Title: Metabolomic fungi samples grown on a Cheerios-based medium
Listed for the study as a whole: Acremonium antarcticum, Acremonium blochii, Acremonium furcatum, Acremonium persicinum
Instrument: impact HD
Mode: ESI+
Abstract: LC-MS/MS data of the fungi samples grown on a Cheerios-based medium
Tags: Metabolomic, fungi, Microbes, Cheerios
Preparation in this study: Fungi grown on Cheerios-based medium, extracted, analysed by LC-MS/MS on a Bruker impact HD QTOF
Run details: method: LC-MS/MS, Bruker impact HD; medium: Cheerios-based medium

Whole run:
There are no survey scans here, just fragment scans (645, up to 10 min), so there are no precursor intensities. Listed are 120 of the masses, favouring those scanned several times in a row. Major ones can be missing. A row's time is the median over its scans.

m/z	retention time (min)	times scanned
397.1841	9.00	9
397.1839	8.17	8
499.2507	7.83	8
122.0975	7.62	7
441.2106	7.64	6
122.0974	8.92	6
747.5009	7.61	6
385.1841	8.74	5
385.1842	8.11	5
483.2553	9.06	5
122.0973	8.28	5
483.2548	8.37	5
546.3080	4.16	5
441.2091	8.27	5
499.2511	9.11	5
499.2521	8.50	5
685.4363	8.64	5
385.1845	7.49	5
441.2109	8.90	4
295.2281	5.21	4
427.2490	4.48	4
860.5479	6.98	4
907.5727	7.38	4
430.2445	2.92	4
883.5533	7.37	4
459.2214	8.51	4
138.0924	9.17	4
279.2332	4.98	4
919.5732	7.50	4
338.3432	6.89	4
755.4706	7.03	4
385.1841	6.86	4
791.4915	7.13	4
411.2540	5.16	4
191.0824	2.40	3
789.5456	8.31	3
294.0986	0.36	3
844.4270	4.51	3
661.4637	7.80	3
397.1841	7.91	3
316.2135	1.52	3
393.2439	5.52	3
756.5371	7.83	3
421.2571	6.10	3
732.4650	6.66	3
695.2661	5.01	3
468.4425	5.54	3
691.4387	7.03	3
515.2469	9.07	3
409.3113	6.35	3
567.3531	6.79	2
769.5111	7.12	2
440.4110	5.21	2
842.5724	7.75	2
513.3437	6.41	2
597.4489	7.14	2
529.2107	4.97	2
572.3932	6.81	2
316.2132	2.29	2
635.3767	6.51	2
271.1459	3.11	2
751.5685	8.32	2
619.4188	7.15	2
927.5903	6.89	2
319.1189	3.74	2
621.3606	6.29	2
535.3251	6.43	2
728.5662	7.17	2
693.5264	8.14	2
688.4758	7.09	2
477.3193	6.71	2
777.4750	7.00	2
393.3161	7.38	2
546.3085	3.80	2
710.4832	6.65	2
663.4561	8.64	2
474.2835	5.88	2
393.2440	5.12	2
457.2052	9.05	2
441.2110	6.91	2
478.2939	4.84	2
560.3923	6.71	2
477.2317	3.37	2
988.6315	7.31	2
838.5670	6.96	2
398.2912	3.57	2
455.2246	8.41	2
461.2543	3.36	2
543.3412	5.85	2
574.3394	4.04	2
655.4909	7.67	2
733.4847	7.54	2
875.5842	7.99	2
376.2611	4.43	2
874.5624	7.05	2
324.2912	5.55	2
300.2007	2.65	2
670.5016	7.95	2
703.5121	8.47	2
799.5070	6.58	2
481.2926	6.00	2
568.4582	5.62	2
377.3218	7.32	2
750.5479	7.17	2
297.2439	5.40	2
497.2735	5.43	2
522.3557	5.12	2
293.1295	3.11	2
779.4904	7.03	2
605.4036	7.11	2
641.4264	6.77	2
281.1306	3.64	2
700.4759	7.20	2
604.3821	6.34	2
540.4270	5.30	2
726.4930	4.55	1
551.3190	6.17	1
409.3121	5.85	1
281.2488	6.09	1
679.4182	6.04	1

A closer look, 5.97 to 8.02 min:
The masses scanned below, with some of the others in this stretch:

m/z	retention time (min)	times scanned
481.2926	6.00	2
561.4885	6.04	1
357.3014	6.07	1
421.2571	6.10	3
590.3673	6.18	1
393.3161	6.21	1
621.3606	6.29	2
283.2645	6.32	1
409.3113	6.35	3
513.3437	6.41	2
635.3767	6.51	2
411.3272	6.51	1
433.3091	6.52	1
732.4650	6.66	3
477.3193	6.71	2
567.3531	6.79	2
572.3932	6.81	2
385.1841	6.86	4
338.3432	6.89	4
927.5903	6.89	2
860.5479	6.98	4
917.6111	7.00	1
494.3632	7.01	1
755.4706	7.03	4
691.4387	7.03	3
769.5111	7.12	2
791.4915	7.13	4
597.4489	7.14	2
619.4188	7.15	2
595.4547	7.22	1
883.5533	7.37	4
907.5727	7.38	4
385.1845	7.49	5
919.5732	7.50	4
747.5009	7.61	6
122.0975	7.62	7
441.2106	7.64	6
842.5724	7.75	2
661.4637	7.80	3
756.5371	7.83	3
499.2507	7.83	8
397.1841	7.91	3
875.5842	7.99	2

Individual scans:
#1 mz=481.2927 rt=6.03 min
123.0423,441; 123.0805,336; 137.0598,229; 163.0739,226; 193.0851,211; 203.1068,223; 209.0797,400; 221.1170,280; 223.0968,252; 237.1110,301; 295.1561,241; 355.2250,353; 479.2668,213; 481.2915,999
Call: Unassigned.

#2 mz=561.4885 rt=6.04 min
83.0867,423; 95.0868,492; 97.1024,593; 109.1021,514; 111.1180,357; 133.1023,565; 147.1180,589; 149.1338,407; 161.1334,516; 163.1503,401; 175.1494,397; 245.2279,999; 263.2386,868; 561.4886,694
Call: Fragment formulas: 263.2386 C18H31O+, 245.2279 C18H29+, 147.1180 C11H15+, 97.1024 C7H13+. Ion formula C36H65O4+; adduct and structure open. (p = 1.00) Likely class: Fatty Acyls.

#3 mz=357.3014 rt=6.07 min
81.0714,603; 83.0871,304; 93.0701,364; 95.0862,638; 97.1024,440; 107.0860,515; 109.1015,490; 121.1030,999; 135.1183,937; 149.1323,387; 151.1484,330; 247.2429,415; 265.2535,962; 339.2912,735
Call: Losses from the precursor: H2O to 339.2912. Ion C21H41O4+, likely [M+H]+ of C21H40O4; structure open. (p = 0.93) Likely class: Glycerolipids.

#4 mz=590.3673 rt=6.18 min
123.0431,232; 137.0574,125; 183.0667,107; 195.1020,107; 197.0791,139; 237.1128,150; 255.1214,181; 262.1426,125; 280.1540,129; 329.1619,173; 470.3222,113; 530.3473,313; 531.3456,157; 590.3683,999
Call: Losses from the precursor: C2H4O2 to 530.3473.

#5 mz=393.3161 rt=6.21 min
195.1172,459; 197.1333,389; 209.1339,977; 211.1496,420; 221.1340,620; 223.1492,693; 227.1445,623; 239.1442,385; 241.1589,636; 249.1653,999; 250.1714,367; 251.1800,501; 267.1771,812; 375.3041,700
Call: Ion formula C28H41O+; adduct and structure open. (p = 1.00)

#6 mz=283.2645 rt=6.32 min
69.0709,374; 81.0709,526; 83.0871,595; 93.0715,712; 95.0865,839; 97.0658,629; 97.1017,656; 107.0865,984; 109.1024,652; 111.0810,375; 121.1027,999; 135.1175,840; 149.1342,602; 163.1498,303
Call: Fragment formulas: 135.1175 C10H15+, 121.1027 C9H13+, 107.0865 C8H11+. Ion C18H35O2+, likely [M+H]+ of C18H34O2; structure open. (p = 0.84)

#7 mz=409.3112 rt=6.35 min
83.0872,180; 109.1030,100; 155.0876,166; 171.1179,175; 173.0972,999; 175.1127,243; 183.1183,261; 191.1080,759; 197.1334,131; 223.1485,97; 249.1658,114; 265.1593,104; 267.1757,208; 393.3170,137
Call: Assigned ions: 267.1757 C19H23O+, 191.1080 C12H15O2+, 183.1183 C14H15+, 175.1127 C12H15O+, 173.0972 C12H13O+, 83.0872 C6H11+. Ion formula C28H41O2+; adduct and structure open. (p = 0.99) Likely class: Steroids and steroid derivatives.

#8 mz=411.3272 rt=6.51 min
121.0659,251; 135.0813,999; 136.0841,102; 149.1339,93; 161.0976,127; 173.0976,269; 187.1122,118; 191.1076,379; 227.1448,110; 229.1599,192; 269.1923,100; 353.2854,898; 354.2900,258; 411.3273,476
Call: Ion C28H43O2+, likely [M+H]+ of C28H42O2; structure open. (p = 0.70)

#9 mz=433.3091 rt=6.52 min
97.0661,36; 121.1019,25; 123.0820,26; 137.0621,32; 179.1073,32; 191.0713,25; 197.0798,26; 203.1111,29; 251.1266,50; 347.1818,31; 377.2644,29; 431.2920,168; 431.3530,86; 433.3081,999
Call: Comes out with scan 8, and together they fit one molecule, C28H42O2, as [M+H]+ there and [M+Na]+ here. That would make the ion C28H42NaO2+.

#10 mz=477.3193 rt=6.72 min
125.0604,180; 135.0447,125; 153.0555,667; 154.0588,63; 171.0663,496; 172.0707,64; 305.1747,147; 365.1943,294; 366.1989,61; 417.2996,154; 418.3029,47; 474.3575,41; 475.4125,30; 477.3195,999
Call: Peaks explained: 171.0663 C8H11O4+, 153.0555 C8H9O3+. Ion C26H46NaO6+, likely [M+Na]+ of C26H46O6; structure open. (p = 0.90).
Structure candidates for C26H46O6 [M+Na]+, most likely first: CCCCC(CC)COC(=O)C1CCC(OC(C)=O)CC1C(=O)OCC(CC)CCCC (in silico): 6%; CCCCC(CC)COC(=O)C1CC(OC(C)=O)CC(C(=O)OCC(CC)CCCC)C1 (in silico): 4%; none of these: 90%

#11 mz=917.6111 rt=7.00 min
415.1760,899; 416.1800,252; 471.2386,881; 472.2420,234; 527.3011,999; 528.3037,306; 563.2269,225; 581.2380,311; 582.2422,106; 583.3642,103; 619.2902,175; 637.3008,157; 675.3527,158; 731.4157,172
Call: Tentatively CC(C)(C)c1cc(CCC(=O)OCC(CO)(COC(=O)CCc2cc(C(C)(C)C)c(O)c(C(C)(C)C)c2)COC(=O)CCc2cc(C(C)(C)C)c(O)c(C(C)(C)C)c2)cc(C(C)(C)C)c1O (C56H84O10, [M+H]+). This scan alone may not settle the call. (p = 0.65).
Structure candidates for C56H84O10 [M+H]+, most likely first: CC(C)(C)c1cc(CCC(=O)OCC(CO)(COC(=O)CCc2cc(C(C)(C)C)c(O)c(C(C)(C)C)c2)COC(=O)CCc2cc(C(C)(C)C)c(O)c(C(C)(C)C)c2)cc(C(C)(C)C)c1O: 65%; none of these: 35%

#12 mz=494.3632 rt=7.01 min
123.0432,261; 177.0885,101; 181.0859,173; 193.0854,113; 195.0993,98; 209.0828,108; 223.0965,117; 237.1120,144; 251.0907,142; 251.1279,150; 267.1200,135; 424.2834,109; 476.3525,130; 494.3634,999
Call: Losses from the precursor: H2O to 476.3525.

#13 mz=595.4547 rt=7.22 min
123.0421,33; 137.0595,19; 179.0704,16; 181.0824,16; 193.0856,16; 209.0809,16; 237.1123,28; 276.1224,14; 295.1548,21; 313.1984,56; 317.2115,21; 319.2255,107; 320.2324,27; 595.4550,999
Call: Ranked ion formulas (unconfirmed): C33H64NaO7+, score 0.09.

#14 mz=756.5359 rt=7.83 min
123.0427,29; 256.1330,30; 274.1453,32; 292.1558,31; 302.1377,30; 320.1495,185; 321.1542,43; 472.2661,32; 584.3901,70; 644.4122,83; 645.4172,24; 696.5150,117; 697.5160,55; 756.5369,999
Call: Losses from the precursor: C2H4O2 to 696.5150.

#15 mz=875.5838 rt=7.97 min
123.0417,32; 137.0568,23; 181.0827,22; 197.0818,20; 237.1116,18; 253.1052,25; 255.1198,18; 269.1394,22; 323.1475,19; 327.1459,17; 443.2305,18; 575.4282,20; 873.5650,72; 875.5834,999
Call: No confident match or formula.

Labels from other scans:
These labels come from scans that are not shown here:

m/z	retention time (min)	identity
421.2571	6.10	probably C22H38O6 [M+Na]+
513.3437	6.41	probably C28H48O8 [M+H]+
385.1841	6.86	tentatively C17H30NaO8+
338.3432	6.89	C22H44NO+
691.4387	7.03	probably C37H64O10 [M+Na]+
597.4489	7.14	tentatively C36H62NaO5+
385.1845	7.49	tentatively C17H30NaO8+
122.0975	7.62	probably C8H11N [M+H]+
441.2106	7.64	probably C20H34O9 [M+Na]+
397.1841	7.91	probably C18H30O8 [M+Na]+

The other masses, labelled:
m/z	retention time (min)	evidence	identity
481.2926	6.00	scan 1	unknown
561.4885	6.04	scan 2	C36H65O4+
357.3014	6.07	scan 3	probably C21H40O4 [M+H]+
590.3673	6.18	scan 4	unknown
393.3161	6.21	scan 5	C28H41O+
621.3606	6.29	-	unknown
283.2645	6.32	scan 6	probably C18H34O2 [M+H]+
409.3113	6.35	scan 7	C28H41O2+
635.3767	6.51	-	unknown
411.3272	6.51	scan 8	probably C28H42O2 [M+H]+
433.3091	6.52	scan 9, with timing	probably [M+Na]+ of the molecule that gives 411.3272 (C28H42O2)
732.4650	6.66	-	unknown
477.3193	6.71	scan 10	probably C26H46O6 [M+Na]+
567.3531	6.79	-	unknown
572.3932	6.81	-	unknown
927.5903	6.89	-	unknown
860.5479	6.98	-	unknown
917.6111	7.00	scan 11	tentatively CC(C)(C)c1cc(CCC(=O)OCC(CO)(COC(=O)CCc2cc(C(C)(C)C)c(O)c(C(C)(C)C)c2)COC(=O)CCc2cc(C(C)(C)C)c(O)c(C(C)(C)C)c2)cc(C(C)(C)C)c1O, C56H84O10 [M+H]+, usually a lab contaminant
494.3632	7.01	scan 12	unknown
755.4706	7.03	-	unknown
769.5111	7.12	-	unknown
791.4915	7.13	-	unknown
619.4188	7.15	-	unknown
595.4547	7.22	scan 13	unknown
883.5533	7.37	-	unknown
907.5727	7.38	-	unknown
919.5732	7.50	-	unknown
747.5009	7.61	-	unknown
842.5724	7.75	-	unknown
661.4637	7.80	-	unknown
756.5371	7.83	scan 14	unknown
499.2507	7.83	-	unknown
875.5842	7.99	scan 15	unknown

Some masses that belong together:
- At 6.51 min, 2 masses probably come from one molecule, C28H42O2: 411.3272 [M+H]+ and 433.3091 [M+Na]+.